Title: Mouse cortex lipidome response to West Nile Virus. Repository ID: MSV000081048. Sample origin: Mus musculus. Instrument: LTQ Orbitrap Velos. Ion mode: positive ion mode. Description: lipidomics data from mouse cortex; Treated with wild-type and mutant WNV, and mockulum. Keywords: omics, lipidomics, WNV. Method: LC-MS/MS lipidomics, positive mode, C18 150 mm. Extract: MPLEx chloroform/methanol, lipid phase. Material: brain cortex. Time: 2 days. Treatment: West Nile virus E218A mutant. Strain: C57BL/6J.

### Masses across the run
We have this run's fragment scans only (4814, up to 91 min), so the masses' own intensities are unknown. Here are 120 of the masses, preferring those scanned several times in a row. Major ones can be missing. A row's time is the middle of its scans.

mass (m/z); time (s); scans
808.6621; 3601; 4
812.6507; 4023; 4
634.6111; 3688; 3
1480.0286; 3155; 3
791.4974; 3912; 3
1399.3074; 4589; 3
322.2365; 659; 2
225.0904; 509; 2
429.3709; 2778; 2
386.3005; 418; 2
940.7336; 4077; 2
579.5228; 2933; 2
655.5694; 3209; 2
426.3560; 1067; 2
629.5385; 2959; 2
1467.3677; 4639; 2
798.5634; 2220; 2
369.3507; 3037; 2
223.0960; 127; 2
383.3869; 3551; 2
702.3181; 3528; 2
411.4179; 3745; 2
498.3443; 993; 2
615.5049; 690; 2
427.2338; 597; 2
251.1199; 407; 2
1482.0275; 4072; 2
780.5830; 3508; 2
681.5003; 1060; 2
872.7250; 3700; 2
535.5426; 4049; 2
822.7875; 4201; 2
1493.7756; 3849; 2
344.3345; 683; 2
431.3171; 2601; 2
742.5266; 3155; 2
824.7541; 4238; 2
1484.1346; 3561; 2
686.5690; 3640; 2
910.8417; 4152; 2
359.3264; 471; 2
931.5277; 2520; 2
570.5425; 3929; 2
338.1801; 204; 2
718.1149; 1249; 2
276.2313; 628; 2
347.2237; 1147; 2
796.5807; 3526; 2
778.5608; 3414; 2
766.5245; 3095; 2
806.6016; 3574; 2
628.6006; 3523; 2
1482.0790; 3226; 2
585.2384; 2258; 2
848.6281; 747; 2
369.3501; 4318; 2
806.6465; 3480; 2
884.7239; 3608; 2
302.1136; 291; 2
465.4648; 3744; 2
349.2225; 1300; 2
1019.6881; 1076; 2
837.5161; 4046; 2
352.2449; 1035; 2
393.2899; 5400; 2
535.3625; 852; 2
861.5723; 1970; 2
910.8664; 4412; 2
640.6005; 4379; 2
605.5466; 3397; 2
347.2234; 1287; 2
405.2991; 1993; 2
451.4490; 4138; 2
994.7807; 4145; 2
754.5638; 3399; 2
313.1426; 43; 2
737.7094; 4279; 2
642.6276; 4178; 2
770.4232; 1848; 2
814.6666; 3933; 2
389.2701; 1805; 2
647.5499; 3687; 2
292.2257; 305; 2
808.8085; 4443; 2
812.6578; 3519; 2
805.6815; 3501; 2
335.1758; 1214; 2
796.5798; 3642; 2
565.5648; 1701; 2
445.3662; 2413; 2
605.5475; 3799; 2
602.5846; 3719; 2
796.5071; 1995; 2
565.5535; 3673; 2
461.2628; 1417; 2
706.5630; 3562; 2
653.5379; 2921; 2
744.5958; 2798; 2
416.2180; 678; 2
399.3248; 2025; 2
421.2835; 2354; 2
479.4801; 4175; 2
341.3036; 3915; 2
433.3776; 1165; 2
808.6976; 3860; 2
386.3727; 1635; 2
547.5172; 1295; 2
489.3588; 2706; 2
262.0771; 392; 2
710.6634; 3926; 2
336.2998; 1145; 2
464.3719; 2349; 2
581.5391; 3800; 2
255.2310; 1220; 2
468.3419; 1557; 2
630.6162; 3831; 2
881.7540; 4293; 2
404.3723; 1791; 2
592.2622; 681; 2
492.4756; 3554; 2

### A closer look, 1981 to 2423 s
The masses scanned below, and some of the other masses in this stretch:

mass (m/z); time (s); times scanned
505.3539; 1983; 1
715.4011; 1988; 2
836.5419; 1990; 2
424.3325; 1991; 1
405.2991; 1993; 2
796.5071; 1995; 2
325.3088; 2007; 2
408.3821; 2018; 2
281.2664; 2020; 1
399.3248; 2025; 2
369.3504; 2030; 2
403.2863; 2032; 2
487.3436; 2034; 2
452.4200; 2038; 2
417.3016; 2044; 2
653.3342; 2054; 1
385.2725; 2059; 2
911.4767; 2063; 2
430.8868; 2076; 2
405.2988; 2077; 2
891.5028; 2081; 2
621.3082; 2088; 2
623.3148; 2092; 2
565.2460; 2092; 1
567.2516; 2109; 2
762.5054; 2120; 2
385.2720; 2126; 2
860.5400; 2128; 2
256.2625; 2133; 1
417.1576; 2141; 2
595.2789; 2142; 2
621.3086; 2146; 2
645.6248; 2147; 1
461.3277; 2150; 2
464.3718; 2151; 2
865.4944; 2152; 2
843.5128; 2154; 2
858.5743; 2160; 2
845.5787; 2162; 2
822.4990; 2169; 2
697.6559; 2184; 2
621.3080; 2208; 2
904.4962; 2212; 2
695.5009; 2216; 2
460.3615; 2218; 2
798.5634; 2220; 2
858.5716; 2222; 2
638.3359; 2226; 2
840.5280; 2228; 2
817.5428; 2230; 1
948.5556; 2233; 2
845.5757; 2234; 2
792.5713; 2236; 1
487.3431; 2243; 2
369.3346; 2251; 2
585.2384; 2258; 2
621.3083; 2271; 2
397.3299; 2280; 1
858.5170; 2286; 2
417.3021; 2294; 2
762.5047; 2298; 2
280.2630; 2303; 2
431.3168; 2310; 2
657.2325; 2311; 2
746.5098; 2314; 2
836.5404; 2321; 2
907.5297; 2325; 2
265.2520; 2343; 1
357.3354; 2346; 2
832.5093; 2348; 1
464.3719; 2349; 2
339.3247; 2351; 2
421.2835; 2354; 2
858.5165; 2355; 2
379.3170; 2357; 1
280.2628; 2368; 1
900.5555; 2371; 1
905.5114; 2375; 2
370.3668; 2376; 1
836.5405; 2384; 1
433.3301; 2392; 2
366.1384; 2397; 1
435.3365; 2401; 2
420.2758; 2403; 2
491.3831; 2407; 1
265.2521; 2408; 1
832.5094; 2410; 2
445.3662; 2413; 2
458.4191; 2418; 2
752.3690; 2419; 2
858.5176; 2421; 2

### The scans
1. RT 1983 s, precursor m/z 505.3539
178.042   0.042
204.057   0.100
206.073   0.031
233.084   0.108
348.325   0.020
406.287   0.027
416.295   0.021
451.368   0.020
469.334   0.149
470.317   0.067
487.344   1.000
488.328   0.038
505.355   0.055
Precursor loses H2O to 487.344, 2 H2O to 469.334. Tentative formulas, best first: C28H49N4O2S+, score 0.24; C31H45N4O2+, score 0.14; C30H50ClN2O2+, score 0.10.

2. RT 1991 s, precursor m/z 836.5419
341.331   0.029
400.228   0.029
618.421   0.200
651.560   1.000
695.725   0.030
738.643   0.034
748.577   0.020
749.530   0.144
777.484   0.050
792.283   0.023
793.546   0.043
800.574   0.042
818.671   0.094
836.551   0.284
The ion is C46H79NO10P+. Class: Glycerophospholipids. A better scan would help confirm this.

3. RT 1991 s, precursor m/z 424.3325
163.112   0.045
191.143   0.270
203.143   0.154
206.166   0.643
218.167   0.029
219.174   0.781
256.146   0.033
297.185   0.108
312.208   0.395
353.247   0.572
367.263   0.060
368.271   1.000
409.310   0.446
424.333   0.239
Precursor loses C4H8 to 368.271. Tentative formulas, best first: C25H47NO2P+, score 0.16; C27H42N3O+, score 0.12.

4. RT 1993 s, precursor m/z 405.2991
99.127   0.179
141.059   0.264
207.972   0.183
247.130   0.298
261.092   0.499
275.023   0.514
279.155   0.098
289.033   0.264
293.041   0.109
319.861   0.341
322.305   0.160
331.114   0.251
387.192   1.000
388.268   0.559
Best ion formula, uncertain: C25H41O4+. A better scan would help confirm this. Some main peaks are unassigned, so the spectrum may be mixed.

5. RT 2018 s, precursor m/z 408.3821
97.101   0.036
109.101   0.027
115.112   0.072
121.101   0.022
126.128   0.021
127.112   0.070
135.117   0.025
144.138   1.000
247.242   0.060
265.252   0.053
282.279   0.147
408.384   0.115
The ion is C26H50NO2+.
Fragment ions: m/z 115.112 C7H15O+ | m/z 127.112 C8H15O+ | m/z 144.138 C8H18NO+ | m/z 247.242 C18H31+ | m/z 265.252 C18H33O+ | m/z 282.279 C18H36NO+ | m/z 408.384 precursor

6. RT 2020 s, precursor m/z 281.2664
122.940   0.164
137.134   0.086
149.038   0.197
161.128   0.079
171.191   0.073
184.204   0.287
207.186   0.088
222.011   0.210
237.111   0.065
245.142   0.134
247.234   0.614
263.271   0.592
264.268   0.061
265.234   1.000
Best ion formula, uncertain: C18H34NO+. The selected precursor is its M+1 isotope peak.

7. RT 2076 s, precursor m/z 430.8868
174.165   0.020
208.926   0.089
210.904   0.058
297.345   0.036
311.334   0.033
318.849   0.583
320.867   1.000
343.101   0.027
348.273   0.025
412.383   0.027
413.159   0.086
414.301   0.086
Likely inorganic or metal-containing ion. A better scan would help confirm this.

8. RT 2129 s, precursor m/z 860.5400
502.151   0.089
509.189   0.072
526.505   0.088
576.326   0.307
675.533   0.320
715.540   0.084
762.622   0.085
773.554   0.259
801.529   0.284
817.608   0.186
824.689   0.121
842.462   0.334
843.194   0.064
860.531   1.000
PS 42:8, C48H78NO10P, [M+H]+; phosphatidylserine by its class-specific fragments.
Fragment ions: m/z 576.326 C28H51NO9P+ | m/z 715.540 C44H76O5P+ | m/z 801.529 C46H76NO8P+•

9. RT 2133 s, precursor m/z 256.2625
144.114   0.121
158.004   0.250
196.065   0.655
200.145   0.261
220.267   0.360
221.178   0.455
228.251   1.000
Best ion formula, uncertain: C16H34NO+. Some main peaks are unassigned, so the spectrum may be mixed.

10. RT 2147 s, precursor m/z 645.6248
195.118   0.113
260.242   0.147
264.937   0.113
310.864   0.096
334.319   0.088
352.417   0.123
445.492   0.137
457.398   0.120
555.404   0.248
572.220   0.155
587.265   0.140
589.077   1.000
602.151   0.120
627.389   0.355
Best ion formula, uncertain: C40H82N2NaO2+. This ion alone may not settle the call.

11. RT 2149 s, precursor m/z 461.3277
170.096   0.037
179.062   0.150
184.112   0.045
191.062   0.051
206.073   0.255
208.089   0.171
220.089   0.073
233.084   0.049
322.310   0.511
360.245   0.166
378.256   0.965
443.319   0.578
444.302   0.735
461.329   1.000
Precursor loses NH3 to 444.302, H2O to 443.319. Tentative formulas, best first: C28H46ClN2O+, score 0.49.

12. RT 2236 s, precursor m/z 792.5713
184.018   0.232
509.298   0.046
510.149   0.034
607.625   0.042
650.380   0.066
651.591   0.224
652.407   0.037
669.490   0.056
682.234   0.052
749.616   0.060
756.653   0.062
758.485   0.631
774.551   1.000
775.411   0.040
Best ion formula, uncertain: C42H83NO10P+.

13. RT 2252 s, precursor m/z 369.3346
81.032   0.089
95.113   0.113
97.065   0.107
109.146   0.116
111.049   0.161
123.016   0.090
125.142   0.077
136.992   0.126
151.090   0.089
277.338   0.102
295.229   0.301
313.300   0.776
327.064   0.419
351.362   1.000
The ion is C23H45O3+. A better scan would help confirm this. Some main peaks are unassigned, so the spectrum may be mixed.

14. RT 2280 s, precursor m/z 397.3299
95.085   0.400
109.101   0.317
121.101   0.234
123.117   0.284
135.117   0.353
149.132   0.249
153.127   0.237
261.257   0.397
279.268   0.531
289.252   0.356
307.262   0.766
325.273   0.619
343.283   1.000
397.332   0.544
The ion is C24H45O4+.
Fragment ions: m/z 95.085 C7H11+ | m/z 109.101 C8H13+ | m/z 121.101 C9H13+ | m/z 123.117 C9H15+ | m/z 135.117 C10H15+ | m/z 149.132 C11H17+ | m/z 153.127 C10H17O+ | m/z 261.257 C19H33+ | m/z 279.268 C19H35O+ | m/z 307.262 C20H35O2+ | m/z 325.273 C20H37O3+ | m/z 343.283 C20H39O4+ | m/z 397.332 precursor
Chance of each structure for C24H44O4 [M+H]+: 1,6-dioxacyclohexacosane-7,26-dione, O=C1CCCCCCCCCCCCCCCCCCC(=O)OCCCCO1: 0.11 | none of these: 0.89

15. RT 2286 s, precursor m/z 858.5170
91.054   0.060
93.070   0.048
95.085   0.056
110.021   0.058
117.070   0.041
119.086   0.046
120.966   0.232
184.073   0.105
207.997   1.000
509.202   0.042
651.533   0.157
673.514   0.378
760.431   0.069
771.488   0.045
Likely formula C46H78NO10P ([M+Na]+, ion C46H78NNaO10P+).
Fragment ions: m/z 91.054 C7H7+ | m/z 93.070 C7H9+ | m/z 95.085 C7H11+ | m/z 110.021 C3H5NNaO2+ | m/z 117.070 C9H9+ | m/z 119.086 C9H11+ | m/z 207.997 C3H8NNaO6P+

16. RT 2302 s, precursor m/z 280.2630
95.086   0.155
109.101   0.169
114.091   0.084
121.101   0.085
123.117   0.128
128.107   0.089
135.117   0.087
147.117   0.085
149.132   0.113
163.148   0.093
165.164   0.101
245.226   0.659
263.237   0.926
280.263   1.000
The ion is C18H34NO+.
Fragment ions: m/z 95.086 C7H11+ | m/z 109.101 C8H13+ | m/z 114.091 C6H12NO+ | m/z 121.101 C9H13+ | m/z 123.117 C9H15+ | m/z 128.107 C7H14NO+ | m/z 135.117 C10H15+ | m/z 147.117 C11H15+ | m/z 149.132 C11H17+ | m/z 163.148 C12H19+ | m/z 165.164 C12H21+ | m/z 245.226 C18H29+ | m/z 263.237 C18H31O+ | m/z 280.263 precursor

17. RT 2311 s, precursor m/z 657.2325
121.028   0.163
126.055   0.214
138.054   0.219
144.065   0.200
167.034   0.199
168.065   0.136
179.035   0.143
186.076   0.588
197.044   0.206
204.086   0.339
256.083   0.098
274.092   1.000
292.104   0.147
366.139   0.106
C25H42N2O19, seen as [M+H-H2O]+. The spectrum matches 3'-SLN, CC(=O)NC1C(O)OC(CO)C(OC2OC(CO)C(O)C(OC3(C(=O)O)CC(O)C(NC(C)=O)C(C(O)C(O)CO)O3)C2O)C1O (MSI level 2). Ambiguous: 6'-SLN (CC(=O)NC1C(O)OC(CO)C(OC2OC(COC3(C(=O)O)CC(O)C(NC(C)=O)C(C(O)C(O)CO)O3)C(O)C(O)C2O)C1O) fits too.
Fragment ions: m/z 121.028 C7H5O2+ | m/z 126.055 C6H8NO2+ | m/z 138.054 C7H8NO2+ | m/z 144.065 C6H10NO3+ | m/z 167.034 C8H7O4+ | m/z 168.065 C8H10NO3+ | m/z 186.076 C8H12NO4+ | m/z 197.044 C9H9O5+ | m/z 204.086 C8H14NO5+ | m/z 274.092 C11H16NO7+ | m/z 292.104 C11H18NO8+ | m/z 366.139 C14H24NO10+

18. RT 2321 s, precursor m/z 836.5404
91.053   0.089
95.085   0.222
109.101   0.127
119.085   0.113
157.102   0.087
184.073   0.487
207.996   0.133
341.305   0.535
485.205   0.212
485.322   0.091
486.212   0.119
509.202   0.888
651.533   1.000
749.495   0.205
Lipid: PS 40:6 (C46H78NO10P, [M+H]+).
Fragment ions: m/z 95.085 C7H11+ | m/z 109.101 C8H13+ | m/z 119.085 C9H11+ | m/z 157.102 C12H13+ | m/z 341.305 C21H41O3+ | m/z 485.322 C23H50O8P+

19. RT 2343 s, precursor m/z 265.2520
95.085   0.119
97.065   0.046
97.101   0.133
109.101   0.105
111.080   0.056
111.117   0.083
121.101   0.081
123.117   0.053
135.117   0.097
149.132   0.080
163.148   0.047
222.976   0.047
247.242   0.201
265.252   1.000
The ion is C18H33O+.
Fragment ions: m/z 95.085 C7H11+ | m/z 97.065 C6H9O+ | m/z 97.101 C7H13+ | m/z 109.101 C8H13+ | m/z 111.080 C7H11O+ | m/z 111.117 C8H15+ | m/z 121.101 C9H13+ | m/z 123.117 C9H15+ | m/z 135.117 C10H15+ | m/z 149.132 C11H17+ | m/z 163.148 C12H19+ | m/z 247.242 C18H31+ | m/z 265.252 precursor

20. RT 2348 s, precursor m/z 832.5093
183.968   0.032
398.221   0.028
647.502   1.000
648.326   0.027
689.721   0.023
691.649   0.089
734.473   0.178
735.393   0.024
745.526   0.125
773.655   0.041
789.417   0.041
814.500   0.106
Lipid: PS 40:8 (C46H74NO10P, [M+H]+).
Fragment ions: m/z 734.473 C41H69NO8P+ | m/z 814.500 C46H73NO9P+

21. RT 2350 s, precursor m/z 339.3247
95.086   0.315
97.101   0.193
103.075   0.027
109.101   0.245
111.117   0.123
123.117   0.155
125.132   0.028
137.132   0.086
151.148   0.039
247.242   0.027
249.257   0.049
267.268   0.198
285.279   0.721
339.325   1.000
The ion is C22H43O2+.
Fragment ions: m/z 95.086 C7H11+ | m/z 97.101 C7H13+ | m/z 109.101 C8H13+ | m/z 111.117 C8H15+ | m/z 123.117 C9H15+ | m/z 137.132 C10H17+ | m/z 151.148 C11H19+ | m/z 249.257 C18H33+ | m/z 267.268 C18H35O+ | m/z 285.279 C18H37O2+ | m/z 339.325 precursor

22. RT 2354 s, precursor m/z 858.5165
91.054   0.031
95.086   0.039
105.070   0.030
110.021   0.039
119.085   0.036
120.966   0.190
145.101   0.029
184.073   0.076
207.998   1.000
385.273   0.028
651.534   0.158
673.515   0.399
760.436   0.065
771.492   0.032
Likely formula C46H78NO10P ([M+Na]+, ion C46H78NNaO10P+).
Fragment ions: m/z 207.998 C3H8NNaO6P+

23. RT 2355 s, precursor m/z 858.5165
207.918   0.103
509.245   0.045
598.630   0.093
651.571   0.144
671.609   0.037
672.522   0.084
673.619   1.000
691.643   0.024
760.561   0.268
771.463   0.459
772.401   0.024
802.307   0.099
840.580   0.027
The ion is C46H78NNaO10P+. A better scan would help confirm this. Some main peaks are unassigned, so the spectrum may be mixed.

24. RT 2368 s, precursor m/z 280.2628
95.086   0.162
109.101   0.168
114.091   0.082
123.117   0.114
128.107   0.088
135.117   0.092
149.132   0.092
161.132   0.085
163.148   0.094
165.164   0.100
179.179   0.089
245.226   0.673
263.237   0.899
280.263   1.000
The ion is C18H34NO+.
Fragment ions: m/z 95.086 C7H11+ | m/z 109.101 C8H13+ | m/z 114.091 C6H12NO+ | m/z 123.117 C9H15+ | m/z 128.107 C7H14NO+ | m/z 135.117 C10H15+ | m/z 149.132 C11H17+ | m/z 163.148 C12H19+ | m/z 165.164 C12H21+ | m/z 179.179 C13H23+ | m/z 245.226 C18H29+ | m/z 263.237 C18H31O+ | m/z 280.263 precursor

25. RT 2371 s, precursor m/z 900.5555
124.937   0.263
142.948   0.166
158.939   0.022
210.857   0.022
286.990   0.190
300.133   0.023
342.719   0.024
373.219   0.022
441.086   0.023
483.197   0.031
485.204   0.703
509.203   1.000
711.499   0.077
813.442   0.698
The ion is C47H83NO13P+. This ion alone may not settle the call.

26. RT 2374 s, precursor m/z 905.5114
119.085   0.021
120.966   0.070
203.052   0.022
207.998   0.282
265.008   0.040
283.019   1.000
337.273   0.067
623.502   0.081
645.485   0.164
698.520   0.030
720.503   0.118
Lipid PI 38:6 (C47H79O13P, [M+Na]+); chains and positions are not fixed.
Fragment ions: m/z 265.008 C6H11NaO8P+ | m/z 283.019 C6H13NaO9P+ | m/z 337.273 C21H37O3+

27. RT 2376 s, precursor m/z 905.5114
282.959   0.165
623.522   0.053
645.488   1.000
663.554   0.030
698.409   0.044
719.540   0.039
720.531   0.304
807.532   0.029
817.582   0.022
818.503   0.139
Best ion formula, uncertain: C49H78O13P+.
Fragment ions: m/z 623.522 C38H71O6+ | m/z 720.531 C46H72O6+•

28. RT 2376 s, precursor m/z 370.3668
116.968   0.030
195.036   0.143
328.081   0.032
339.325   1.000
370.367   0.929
Best ion formula, uncertain: C23H48NO2+.
Fragment ions: m/z 339.325 C22H43O2+ | m/z 370.367 precursor

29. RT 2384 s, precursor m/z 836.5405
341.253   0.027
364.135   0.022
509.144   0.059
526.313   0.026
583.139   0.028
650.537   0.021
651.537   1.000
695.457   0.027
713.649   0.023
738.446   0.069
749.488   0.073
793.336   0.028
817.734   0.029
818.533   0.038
PS 40:6, C46H78NO10P, [M+H]+; phosphatidylserine by its class-specific fragments.

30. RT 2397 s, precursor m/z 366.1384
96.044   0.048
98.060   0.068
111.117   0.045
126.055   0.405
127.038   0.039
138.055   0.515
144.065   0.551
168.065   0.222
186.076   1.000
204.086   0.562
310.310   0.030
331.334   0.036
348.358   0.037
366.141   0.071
The ion is C14H24NO10+. Class: Organooxygen compounds.
Fragment ions: m/z 96.044 C5H6NO+ | m/z 98.060 C5H8NO+ | m/z 111.117 C8H15+ | m/z 126.055 C6H8NO2+ | m/z 138.055 C7H8NO2+ | m/z 144.065 C6H10NO3+ | m/z 168.065 C8H10NO3+ | m/z 186.076 C8H12NO4+ | m/z 204.086 C8H14NO5+ | m/z 366.141 precursor

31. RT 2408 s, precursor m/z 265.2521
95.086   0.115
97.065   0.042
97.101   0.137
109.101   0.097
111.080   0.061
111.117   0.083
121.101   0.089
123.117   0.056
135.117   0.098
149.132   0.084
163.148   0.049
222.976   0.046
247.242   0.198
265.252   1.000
The ion is C18H33O+.
Fragment ions: m/z 95.086 C7H11+ | m/z 97.065 C6H9O+ | m/z 97.101 C7H13+ | m/z 109.101 C8H13+ | m/z 111.080 C7H11O+ | m/z 111.117 C8H15+ | m/z 121.101 C9H13+ | m/z 123.117 C9H15+ | m/z 135.117 C10H15+ | m/z 149.132 C11H17+ | m/z 163.148 C12H19+ | m/z 247.242 C18H31+ | m/z 265.252 precursor

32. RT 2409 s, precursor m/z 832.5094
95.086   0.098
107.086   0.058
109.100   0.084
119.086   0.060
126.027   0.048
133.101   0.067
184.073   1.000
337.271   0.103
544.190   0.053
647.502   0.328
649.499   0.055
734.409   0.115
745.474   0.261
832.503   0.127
Lipid: PS 40:8 (C46H74NO10P, [M+H]+).
Fragment ions: m/z 95.086 C7H11+ | m/z 107.086 C8H11+ | m/z 109.100 C8H13+ | m/z 119.086 C9H11+ | m/z 133.101 C10H13+ | m/z 832.503 precursor

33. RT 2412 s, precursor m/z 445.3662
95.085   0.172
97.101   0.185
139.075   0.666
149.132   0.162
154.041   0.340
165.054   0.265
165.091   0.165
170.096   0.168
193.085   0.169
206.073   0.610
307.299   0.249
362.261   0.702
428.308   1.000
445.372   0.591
Fragments with one fitting formula: 170.096 C12H12N+, 149.132 C11H17+, 97.101 C7H13+, 95.085 C7H11+.

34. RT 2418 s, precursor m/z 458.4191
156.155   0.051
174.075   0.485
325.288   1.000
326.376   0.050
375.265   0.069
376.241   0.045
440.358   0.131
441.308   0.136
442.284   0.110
The ion is C27H56NO4+. A better scan would help confirm this. Some main peaks are unassigned, so the spectrum may be mixed.

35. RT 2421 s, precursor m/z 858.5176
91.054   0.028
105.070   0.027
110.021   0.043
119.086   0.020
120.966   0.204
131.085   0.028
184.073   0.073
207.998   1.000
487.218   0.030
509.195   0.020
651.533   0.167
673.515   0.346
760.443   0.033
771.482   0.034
Likely formula C46H78NO10P ([M+Na]+, ion C46H78NNaO10P+).
Fragment ions: m/z 110.021 C3H5NNaO2+ | m/z 207.998 C3H8NNaO6P+

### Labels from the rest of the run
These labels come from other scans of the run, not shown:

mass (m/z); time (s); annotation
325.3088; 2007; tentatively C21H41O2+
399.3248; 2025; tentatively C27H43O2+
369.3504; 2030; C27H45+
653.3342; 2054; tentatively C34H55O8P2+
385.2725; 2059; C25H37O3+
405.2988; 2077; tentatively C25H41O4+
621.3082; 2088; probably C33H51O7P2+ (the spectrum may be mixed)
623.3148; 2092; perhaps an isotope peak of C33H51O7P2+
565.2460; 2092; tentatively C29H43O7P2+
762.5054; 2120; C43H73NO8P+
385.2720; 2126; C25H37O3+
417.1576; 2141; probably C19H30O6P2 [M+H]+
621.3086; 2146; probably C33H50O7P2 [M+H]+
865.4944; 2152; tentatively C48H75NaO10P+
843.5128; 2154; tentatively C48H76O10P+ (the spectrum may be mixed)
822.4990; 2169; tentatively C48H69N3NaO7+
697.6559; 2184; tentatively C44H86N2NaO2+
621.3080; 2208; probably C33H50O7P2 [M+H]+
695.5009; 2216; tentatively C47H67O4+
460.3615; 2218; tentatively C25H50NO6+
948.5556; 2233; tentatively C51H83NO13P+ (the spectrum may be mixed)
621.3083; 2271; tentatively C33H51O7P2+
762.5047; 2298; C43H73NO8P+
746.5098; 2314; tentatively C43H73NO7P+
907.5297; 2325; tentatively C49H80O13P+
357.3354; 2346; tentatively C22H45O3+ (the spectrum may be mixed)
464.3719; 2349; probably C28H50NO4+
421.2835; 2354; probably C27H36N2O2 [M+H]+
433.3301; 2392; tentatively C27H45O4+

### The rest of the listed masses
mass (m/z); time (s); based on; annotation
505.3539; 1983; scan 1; unassigned
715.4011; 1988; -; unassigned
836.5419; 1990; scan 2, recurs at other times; probably C46H79NO10P+ (perhaps background, or a peak's tail)
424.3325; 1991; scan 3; unassigned
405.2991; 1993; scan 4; tentatively C25H41O4+ (the spectrum may be mixed)
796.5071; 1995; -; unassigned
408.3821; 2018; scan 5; C26H50NO2+
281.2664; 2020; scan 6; perhaps an isotope peak of C18H34NO+
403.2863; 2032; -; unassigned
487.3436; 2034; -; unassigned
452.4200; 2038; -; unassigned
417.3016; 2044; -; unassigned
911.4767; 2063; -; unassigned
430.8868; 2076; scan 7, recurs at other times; probably an inorganic or metal-containing ion (perhaps background, or a peak's tail)
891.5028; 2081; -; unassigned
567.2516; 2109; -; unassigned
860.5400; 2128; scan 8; PS 42:8, C48H78NO10P [M+H]+
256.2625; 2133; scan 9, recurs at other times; tentatively C16H34NO+ (the spectrum may be mixed) (perhaps background, or a peak's tail)
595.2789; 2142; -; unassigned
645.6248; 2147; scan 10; tentatively C40H82N2NaO2+
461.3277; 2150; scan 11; unassigned
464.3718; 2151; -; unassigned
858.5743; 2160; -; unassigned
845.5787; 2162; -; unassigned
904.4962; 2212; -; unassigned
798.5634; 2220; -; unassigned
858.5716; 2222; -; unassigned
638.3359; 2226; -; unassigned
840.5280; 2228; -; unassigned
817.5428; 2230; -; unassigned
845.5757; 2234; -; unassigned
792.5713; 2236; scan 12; tentatively C42H83NO10P+
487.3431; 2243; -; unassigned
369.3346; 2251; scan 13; probably C23H45O3+ (the spectrum may be mixed)
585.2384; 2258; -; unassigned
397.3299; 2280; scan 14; C24H45O4+
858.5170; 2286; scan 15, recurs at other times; probably C46H78NO10P [M+Na]+ (perhaps background, or a peak's tail)
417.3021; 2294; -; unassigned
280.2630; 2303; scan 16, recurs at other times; C18H34NO+ (perhaps background, or a peak's tail)
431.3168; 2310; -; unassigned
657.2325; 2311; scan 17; putatively 3'-SLN or an isomer, C25H42N2O19 [M+H-H2O]+
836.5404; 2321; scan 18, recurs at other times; PS 40:6, C46H78NO10P [M+H]+ (perhaps background, or a peak's tail)
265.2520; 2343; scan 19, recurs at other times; C18H33O+ (perhaps background, or a peak's tail)
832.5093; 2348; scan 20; PS 40:8, C46H74NO10P [M+H]+
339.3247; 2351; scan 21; C22H43O2+
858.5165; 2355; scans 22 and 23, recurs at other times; probably C46H78NO10P [M+Na]+ (perhaps background, or a peak's tail)
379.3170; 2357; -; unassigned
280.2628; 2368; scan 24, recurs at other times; C18H34NO+ (perhaps background, or a peak's tail)
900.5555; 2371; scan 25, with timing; probably [M+NH4]+ of the molecule that gives 905.5114 (PI 38:6)
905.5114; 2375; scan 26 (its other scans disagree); PI 38:6, C47H79O13P [M+Na]+
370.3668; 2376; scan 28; tentatively C23H48NO2+
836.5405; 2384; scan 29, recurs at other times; PS 40:6, C46H78NO10P [M+H]+ (perhaps background, or a peak's tail)
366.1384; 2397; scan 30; C14H24NO10+
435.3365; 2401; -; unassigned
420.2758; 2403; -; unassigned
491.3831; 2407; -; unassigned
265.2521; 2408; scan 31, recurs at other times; C18H33O+ (perhaps background, or a peak's tail)
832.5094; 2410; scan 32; PS 40:8, C46H74NO10P [M+H]+
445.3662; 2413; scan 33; unassigned
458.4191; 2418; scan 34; probably C27H56NO4+ (the spectrum may be mixed)
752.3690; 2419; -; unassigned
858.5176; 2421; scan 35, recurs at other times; probably C46H78NO10P [M+Na]+ (perhaps background, or a peak's tail)

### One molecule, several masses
- At 2375 s, 2 masses probably come from one molecule, PI 38:6 (C47H79O13P): 905.5114 [M+Na]+ and 900.5555 [M+NH4]+.